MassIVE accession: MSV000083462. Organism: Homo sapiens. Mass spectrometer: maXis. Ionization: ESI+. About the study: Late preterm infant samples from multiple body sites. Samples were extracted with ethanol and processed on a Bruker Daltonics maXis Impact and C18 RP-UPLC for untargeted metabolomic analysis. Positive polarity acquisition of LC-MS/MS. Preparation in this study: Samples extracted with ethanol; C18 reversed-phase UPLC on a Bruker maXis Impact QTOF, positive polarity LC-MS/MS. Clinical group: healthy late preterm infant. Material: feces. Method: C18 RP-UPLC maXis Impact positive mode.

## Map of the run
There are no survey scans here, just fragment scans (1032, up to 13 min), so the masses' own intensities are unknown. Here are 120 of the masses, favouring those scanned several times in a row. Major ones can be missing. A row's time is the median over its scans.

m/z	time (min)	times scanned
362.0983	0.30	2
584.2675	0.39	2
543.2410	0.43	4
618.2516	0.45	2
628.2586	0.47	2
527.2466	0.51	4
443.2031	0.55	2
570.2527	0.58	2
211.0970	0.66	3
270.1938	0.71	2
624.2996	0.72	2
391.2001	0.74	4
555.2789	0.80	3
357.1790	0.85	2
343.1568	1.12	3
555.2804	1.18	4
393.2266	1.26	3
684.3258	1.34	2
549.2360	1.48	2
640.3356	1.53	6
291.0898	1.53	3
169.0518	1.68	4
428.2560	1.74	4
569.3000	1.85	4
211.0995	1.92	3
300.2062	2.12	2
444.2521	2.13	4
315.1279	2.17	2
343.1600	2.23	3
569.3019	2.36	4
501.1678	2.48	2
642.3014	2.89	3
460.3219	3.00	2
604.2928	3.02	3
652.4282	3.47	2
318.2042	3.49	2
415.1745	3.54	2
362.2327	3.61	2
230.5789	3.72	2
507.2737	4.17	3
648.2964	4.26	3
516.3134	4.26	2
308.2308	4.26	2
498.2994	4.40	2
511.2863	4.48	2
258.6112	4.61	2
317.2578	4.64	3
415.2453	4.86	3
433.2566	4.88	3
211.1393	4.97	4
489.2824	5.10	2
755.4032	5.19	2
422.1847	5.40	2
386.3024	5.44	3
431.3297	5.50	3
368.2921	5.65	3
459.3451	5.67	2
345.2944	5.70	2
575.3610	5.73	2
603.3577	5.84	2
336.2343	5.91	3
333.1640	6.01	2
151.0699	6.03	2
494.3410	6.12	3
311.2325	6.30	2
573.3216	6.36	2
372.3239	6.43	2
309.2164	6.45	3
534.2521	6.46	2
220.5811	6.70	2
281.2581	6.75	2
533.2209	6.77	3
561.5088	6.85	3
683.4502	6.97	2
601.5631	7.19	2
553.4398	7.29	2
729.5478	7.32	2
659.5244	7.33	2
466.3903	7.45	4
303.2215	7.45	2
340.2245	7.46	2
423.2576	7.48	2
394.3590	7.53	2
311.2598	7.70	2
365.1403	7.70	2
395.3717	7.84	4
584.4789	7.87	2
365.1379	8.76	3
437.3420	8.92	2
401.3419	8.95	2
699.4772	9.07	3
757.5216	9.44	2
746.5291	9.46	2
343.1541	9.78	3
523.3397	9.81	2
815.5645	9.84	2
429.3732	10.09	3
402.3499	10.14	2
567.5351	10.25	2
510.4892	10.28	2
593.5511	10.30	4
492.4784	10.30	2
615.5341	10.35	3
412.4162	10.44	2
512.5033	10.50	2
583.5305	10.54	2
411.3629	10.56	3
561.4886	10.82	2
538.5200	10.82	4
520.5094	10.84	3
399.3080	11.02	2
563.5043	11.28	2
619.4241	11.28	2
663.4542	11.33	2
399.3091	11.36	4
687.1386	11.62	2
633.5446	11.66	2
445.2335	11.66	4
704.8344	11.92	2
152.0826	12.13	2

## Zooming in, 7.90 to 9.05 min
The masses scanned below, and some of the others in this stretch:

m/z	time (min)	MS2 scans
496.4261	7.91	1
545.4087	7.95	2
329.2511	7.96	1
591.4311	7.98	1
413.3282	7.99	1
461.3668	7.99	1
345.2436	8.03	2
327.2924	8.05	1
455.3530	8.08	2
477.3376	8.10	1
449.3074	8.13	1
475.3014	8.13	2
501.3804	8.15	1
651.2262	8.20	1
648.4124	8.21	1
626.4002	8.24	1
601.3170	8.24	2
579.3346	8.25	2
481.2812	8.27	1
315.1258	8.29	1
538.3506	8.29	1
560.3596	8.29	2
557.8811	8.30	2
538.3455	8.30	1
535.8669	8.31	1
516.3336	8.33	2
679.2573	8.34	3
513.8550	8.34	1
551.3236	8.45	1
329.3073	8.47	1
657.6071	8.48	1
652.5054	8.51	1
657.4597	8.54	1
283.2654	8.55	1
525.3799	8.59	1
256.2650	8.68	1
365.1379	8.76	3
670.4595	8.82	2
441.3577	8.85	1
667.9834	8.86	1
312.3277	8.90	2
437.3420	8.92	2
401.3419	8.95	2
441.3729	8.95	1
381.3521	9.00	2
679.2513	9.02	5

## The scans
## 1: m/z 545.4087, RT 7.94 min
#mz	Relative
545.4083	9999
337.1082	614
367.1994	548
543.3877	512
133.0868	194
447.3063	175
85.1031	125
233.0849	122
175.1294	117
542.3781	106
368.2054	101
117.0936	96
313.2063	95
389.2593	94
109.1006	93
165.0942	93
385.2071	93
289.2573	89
Best ion formula, uncertain: C28H58NaO8+. Another ion of the same compound would help confirm this.

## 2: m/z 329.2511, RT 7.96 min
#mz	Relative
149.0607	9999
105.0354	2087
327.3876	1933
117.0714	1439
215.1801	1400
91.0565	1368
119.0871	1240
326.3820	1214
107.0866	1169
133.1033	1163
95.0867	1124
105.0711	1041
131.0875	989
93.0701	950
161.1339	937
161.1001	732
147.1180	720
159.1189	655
Ion C22H33O2+, likely [M+H]+ of C22H32O2; structure open. A better scan would help confirm this.
Peak assignments: 93.0701 C7H9+; 95.0867 C7H11+; 105.0354 C7H5O+; 105.0711 C8H9+; 107.0866 C8H11+; 117.0714 C9H9+; 119.0871 C9H11+; 131.0875 C10H11+; 133.1033 C10H13+; 147.1180 C11H15+; 149.0607 C9H9O2+; 159.1189 C12H15+; 161.1339 C12H17+; 215.1801 C16H23+

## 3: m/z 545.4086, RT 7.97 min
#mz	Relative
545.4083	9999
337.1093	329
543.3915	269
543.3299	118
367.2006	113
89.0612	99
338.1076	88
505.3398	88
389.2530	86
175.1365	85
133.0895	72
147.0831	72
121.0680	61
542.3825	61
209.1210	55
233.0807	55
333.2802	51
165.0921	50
Best ion formula, uncertain: C28H58NaO8+. Another ion of the same compound would help confirm this.

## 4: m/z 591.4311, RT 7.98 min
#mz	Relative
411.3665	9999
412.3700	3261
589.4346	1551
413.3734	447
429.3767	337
Ion C35H59O7+, likely [M+H]+ of C35H58O7; structure open. A better scan would help confirm this.
Peak assignments: 411.3665 C29H47O+
Possible structures for C35H58O7 [M+H]+ (probability): CCC(CCC(C)C1CCC2C3C(=O)C=C4CC(OC5OC(CO)C(O)C(O)C5O)CCC4(C)C3CCC12C)C(C)C 38%; something else 62%

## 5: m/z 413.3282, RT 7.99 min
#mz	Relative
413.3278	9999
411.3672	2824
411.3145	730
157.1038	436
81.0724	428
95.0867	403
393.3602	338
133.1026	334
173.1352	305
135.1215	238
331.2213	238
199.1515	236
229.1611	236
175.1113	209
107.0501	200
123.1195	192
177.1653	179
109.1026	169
Fragments with one fitting formula: 109.1026 C8H13+, 95.0867 C7H11+.

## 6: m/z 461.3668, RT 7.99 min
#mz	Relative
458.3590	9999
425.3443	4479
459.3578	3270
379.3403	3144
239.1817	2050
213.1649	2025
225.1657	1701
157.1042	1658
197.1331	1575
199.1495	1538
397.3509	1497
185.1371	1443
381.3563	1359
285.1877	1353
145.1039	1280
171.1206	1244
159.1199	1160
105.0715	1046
Best ion formula, uncertain: C29H49O4+. A better scan would help confirm this.

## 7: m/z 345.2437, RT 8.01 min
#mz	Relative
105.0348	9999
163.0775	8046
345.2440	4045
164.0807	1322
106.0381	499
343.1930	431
Best ion formula, uncertain: C20H34NaO3+. Another ion of the same compound would help confirm this.
Peak assignments: 105.0348 C7H5O+; 163.0775 C10H11O2+; 345.2440 C20H34NaO3+ (precursor)

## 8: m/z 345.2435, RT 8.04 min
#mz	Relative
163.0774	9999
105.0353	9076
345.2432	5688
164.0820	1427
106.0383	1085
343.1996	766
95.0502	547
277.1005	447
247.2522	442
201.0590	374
Best ion formula, uncertain: C22H33O3+.
Peak assignments: 95.0502 C6H7O+; 105.0353 C7H5O+; 163.0774 C10H11O2+; 345.2432 C22H33O3+ (precursor)

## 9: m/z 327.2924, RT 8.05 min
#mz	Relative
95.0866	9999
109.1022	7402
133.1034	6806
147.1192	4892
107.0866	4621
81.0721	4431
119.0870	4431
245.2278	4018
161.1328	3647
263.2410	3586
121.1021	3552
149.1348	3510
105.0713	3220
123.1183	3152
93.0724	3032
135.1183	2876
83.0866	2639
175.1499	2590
Ion C20H39O3+, likely [M+H]+ of C20H38O3; structure open. A better scan would help confirm this.
Peak assignments: 83.0866 C6H11+; 95.0866 C7H11+; 105.0713 C8H9+; 107.0866 C8H11+; 109.1022 C8H13+; 119.0870 C9H11+; 121.1021 C9H13+; 123.1183 C9H15+; 133.1034 C10H13+; 135.1183 C10H15+; 161.1328 C12H17+; 175.1499 C13H19+; 245.2278 C18H29+
Possible structures for C20H38O3 [M+H]+ (probability): ethyl 8-(3-octyloxiran-2-yl)octanoate, CCCCCCCCC1OC1CCCCCCCC(=O)OCC 12%; something else 88%

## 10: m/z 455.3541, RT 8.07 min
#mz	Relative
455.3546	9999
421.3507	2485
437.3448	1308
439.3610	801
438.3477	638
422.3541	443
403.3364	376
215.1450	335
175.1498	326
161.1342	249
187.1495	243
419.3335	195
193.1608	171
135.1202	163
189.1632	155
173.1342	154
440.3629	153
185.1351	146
Ion C30H47O3+, likely [M+H]+ of C30H46O3; structure open.

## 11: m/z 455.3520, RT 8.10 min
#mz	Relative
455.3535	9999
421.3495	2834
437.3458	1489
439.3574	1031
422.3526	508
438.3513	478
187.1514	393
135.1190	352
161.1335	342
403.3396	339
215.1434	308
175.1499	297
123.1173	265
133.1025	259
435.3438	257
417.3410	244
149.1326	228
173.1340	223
Ion C30H47O3+, likely [M+H]+ of C30H46O3; structure open.

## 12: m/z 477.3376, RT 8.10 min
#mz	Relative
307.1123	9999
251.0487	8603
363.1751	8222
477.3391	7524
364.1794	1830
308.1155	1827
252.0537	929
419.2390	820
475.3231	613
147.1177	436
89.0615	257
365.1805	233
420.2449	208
Comes out with scan 10, and together they fit one molecule, C30H46O3, as [M+H]+ there and [M+Na]+ here. That would make the ion C30H46NaO3+.

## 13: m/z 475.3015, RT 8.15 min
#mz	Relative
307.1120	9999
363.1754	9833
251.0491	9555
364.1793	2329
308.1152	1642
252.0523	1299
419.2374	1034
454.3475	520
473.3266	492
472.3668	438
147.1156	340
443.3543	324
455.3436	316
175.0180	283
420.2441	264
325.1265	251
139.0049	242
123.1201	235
Ion C28H44O4P+, likely [M+H]+ of C28H43O4P; structure open. Likely class: Organic phosphoric acids and derivatives.
Peak assignments: 307.1120 C16H20O4P+; 363.1754 C20H28O4P+; 419.2374 C24H36O4P+

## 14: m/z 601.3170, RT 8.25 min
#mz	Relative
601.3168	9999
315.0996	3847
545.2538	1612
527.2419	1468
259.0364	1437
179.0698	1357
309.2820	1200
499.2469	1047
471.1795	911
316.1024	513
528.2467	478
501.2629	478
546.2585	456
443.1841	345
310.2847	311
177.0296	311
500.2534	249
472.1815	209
Ion C28H51NaO10P+, likely [M+Na]+ of C28H51O10P; structure open. A better scan would help confirm this.
Peak assignments: 309.2820 C20H37O2+; 443.1841 C19H33NaO8P+; 471.1795 C20H33NaO9P+; 527.2419 C24H41NaO9P+; 545.2538 C24H43NaO10P+; 601.3168 C28H51NaO10P+ (precursor)

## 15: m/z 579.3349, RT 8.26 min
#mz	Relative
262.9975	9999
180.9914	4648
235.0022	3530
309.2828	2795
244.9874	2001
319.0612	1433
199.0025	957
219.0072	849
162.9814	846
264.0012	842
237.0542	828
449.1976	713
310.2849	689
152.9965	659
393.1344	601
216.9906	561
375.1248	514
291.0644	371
Comes out with scan 14, and the two masses fit one molecule, C28H51O10P, as [M+Na]+ there and [M+H]+ here. That would make the ion C28H52O10P+.

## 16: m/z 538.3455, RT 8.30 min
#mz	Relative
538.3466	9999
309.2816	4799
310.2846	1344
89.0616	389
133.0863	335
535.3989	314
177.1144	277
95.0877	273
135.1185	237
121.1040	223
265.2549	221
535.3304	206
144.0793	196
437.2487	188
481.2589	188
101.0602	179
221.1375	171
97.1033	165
Fragments with one fitting formula: 95.0877 C7H11+, 89.0616 C4H9O2+.

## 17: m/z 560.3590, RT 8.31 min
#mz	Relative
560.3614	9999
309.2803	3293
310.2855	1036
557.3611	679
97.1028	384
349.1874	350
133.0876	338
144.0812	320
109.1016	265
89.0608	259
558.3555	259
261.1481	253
Candidate ion formulas, none certain: C32H50NO7+, score 0.21. Fragments with one fitting formula: 97.1028 C7H13+, 89.0608 C4H9O2+.

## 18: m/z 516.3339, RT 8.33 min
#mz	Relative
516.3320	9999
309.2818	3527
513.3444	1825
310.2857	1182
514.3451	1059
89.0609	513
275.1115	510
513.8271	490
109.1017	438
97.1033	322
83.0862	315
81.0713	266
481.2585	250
Fragments with one fitting formula: 97.1033 C7H13+, 89.0609 C4H9O2+, 83.0862 C6H11+, 81.0713 C6H9+.

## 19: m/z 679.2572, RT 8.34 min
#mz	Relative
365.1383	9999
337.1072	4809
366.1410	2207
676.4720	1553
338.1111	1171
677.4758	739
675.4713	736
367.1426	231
Candidate ion formulas, none certain: C33H43O15+, score 0.31; C31H44NaO15+, score 0.11; C40H39O10+, score 0.09.

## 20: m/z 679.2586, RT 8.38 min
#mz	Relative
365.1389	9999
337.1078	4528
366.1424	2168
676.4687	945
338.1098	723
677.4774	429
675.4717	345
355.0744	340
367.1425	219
Candidate ion formulas, none certain: C33H43O15+, score 0.25.

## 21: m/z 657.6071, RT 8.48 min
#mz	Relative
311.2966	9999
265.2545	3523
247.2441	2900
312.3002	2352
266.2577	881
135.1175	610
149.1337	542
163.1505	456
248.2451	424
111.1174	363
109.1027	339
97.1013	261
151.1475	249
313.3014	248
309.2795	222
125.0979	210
Composition C40H81O6+; not identified further.
Peak assignments: 135.1175 C10H15+; 149.1337 C11H17+; 163.1505 C12H19+; 247.2441 C18H31+; 265.2545 C18H33O+; 311.2966 C20H39O2+

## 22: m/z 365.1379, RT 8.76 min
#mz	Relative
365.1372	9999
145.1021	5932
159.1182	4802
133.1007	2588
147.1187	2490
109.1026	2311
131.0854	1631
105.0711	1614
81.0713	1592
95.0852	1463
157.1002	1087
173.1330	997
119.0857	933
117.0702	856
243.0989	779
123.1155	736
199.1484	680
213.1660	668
Best ion formula, uncertain: C22H21O5+.
Peak assignments: 81.0713 C6H9+; 95.0852 C7H11+; 105.0711 C8H9+; 109.1026 C8H13+; 117.0702 C9H9+; 119.0857 C9H11+; 131.0854 C10H11+; 133.1007 C10H13+; 145.1021 C11H13+; 147.1187 C11H15+; 157.1002 C12H13+; 159.1182 C12H15+; 365.1372 C22H21O5+ (precursor)

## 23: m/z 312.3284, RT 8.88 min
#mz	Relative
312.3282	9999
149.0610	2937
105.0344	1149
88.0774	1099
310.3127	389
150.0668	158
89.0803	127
Composition C20H42NO+; not identified further. A better scan would help confirm this.

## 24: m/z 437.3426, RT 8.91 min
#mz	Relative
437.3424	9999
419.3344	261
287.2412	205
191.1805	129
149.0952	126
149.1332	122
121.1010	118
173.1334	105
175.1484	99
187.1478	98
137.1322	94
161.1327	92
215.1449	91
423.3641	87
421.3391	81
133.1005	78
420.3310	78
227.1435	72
Ion C30H45O2+, likely [M+H]+ of C30H44O2; structure open.
Peak assignments: 121.1010 C9H13+; 133.1005 C10H13+; 137.1322 C10H17+; 149.0952 C10H13O+; 149.1332 C11H17+; 161.1327 C12H17+; 173.1334 C13H17+; 175.1484 C13H19+; 187.1478 C14H19+; 191.1805 C14H23+; 215.1449 C15H19O+; 227.1435 C16H19O+; 419.3344 C30H43O+; 437.3424 C30H45O2+ (precursor)
Possible structures for C30H44O2 [M+H]+ (probability): CC1CCC2(C)CCC3(C)C(=CC(=O)C4C5(C)C=CC(=O)C(C)(C)C5CCC43C)C2C1C (in silico) 14%; CC1(C)CCC2(C)CCC3(C)C(=CC(=O)C4C5(C)C=CC(=O)C(C)(C)C5CCC43C)C2C1 (in silico) 8%; CC1(C)CCC2(C)CCC3(C)C(C(=O)C=C4C5(C)C=CC(=O)C(C)(C)C5CCC43C)C2C1 5%; something else 73%

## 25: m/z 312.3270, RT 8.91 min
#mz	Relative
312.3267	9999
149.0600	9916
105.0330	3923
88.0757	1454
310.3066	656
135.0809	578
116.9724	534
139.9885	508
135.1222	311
Best ion formula, uncertain: C20H42NO+. A better scan would help confirm this.

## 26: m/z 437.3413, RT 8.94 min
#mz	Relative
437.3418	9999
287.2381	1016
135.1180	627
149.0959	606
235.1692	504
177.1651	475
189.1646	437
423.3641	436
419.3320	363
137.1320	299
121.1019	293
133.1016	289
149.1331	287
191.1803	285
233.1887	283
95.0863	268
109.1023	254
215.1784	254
Ion C30H45O2+, likely [M+H]+ of C30H44O2; structure open. A better scan would help confirm this.
Peak assignments: 95.0863 C7H11+; 109.1023 C8H13+; 121.1019 C9H13+; 133.1016 C10H13+; 135.1180 C10H15+; 137.1320 C10H17+; 149.0959 C10H13O+; 149.1331 C11H17+; 177.1651 C13H21+; 189.1646 C14H21+; 191.1803 C14H23+; 215.1784 C16H23+; 233.1887 C16H25O+; 235.1692 C15H23O2+; 287.2381 C20H31O+; 419.3320 C30H43O+; 437.3418 C30H45O2+ (precursor)
Possible structures for C30H44O2 [M+H]+ (probability): CC1CCC2(C)CCC3(C)C(=CC(=O)C4C5(C)C=CC(=O)C(C)(C)C5CCC43C)C2C1C (in silico) 10%; CC1(C)CCC2(C)CCC3(C)C(=CC(=O)C4C5(C)C=CC(=O)C(C)(C)C5CCC43C)C2C1 (in silico) 9%; something else 81%

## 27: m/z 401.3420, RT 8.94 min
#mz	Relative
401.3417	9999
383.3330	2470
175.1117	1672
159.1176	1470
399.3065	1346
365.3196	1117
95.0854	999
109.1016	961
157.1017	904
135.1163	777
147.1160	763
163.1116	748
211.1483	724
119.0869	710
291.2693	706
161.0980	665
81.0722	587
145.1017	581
Ion C27H45O2+, likely [M+H]+ of C27H44O2; structure open. A better scan would help confirm this.
Peak assignments: 95.0854 C7H11+; 109.1016 C8H13+; 119.0869 C9H11+; 135.1163 C10H15+; 145.1017 C11H13+; 147.1160 C11H15+; 157.1017 C12H13+; 159.1176 C12H15+; 161.0980 C11H13O+; 163.1116 C11H15O+; 175.1117 C12H15O+; 211.1483 C16H19+; 291.2693 C20H35O+; 365.3196 C27H41+; 383.3330 C27H43O+; 401.3417 C27H45O2+ (precursor)
Possible structures for C27H44O2 [M+H]+ (probability): 7-Oxocholesterol, CC(C)CCCC(C)C1CCC2C3C(=O)C=C4CC(O)CCC4(C)C3CCC12C 46%; CC(C)CCCC(C)C1CC(O)C2C3CC=C4CC(=O)CCC4(C)C3CCC12C 9%; CC(C)CCCC(C)C1CCC2C3=C(C(=O)CC21C)C1(C)CCC(O)CC1CC3 5%; CC(C)CCCC(C)C1CCC2C3C(=O)C=C4CCCC(O)C4(C)C3CCC12C 3%; something else 37%

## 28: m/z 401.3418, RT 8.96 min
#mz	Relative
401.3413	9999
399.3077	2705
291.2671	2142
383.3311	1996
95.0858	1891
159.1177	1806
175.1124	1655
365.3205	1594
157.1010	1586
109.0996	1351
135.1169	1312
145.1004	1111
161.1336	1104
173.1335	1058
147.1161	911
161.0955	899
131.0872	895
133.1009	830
Ion C27H45O2+, likely [M+H]+ of C27H44O2; structure open.
Peak assignments: 95.0858 C7H11+; 109.0996 C8H13+; 131.0872 C10H11+; 133.1009 C10H13+; 135.1169 C10H15+; 145.1004 C11H13+; 147.1161 C11H15+; 157.1010 C12H13+; 159.1177 C12H15+; 161.0955 C11H13O+; 161.1336 C12H17+; 173.1335 C13H17+; 175.1124 C12H15O+; 291.2671 C20H35O+; 365.3205 C27H41+; 383.3311 C27H43O+; 401.3413 C27H45O2+ (precursor)

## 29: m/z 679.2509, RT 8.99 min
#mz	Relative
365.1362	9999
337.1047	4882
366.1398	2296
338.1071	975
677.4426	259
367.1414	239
Candidate ion formulas, none certain: C29H43O18+, score 0.08.

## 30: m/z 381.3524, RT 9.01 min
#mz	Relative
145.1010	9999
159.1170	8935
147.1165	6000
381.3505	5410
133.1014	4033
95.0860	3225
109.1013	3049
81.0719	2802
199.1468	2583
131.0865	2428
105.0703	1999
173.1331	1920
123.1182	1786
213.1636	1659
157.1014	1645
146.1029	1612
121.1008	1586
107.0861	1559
Composition C28H45+; not identified further.
Peak assignments: 81.0719 C6H9+; 95.0860 C7H11+; 105.0703 C8H9+; 107.0861 C8H11+; 109.1013 C8H13+; 121.1008 C9H13+; 123.1182 C9H15+; 131.0865 C10H11+; 133.1014 C10H13+; 145.1010 C11H13+; 147.1165 C11H15+; 157.1014 C12H13+; 159.1170 C12H15+; 173.1331 C13H17+; 199.1468 C15H19+; 213.1636 C16H21+; 381.3505 C28H45+ (precursor)

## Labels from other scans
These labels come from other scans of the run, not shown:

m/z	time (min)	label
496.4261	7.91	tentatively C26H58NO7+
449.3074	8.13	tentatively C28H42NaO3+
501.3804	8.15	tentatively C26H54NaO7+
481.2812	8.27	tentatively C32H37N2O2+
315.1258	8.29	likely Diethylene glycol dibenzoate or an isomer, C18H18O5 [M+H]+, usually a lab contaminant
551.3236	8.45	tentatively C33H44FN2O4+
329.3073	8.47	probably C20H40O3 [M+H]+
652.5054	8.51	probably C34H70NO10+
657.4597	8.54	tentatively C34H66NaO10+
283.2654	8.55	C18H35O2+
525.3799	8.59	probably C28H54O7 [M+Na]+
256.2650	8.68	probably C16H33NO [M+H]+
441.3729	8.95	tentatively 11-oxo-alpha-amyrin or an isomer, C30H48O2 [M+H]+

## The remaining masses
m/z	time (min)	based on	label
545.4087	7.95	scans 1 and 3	tentatively C28H58NaO8+
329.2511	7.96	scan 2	probably C22H32O2 [M+H]+
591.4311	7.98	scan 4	probably C35H58O7 [M+H]+
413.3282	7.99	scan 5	unknown
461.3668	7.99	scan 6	tentatively C29H49O4+
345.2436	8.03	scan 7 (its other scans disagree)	tentatively C20H34NaO3+
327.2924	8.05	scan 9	probably C20H38O3 [M+H]+
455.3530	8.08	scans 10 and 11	probably C30H46O3 [M+H]+
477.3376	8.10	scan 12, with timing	probably [M+Na]+ of the molecule that gives 455.3530 (C30H46O3)
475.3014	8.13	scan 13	probably C28H43O4P [M+H]+
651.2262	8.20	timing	probably [2M+Na]+ of the molecule that gives 315.1258 (likely Diethylene glycol dibenzoate or an isomer), usually a lab contaminant
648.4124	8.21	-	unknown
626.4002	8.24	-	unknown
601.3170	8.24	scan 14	probably C28H51O10P [M+Na]+
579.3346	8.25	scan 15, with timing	probably [M+H]+ of the molecule that gives 601.3170 (C28H51O10P)
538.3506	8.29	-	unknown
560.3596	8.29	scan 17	unknown
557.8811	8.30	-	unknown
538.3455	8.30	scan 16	unknown
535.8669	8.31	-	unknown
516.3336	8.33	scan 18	unknown
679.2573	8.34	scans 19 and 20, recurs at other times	unknown (perhaps background, or a peak's tail)
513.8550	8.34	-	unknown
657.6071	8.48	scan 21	C40H81O6+
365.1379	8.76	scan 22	tentatively C22H21O5+
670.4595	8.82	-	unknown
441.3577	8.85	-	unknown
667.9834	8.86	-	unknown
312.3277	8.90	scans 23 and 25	probably C20H42NO+
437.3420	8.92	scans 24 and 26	probably C30H44O2 [M+H]+
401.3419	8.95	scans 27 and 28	probably C27H44O2 [M+H]+
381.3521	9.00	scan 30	C28H45+
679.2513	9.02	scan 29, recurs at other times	unknown (perhaps background, or a peak's tail)

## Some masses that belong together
- At 8.08 min, 2 masses probably come from one molecule, C30H46O3: 455.3530 [M+H]+ and 477.3376 [M+Na]+.
- At 8.24 min, 2 masses probably come from one molecule, C28H51O10P: 601.3170 [M+Na]+ and 579.3346 [M+H]+.
- At 8.29 min, 2 masses probably come from one molecule, likely Diethylene glycol dibenzoate or an isomer (C18H18O5), usually a lab contaminant: 315.1258 [M+H]+ and 651.2262 [2M+Na]+.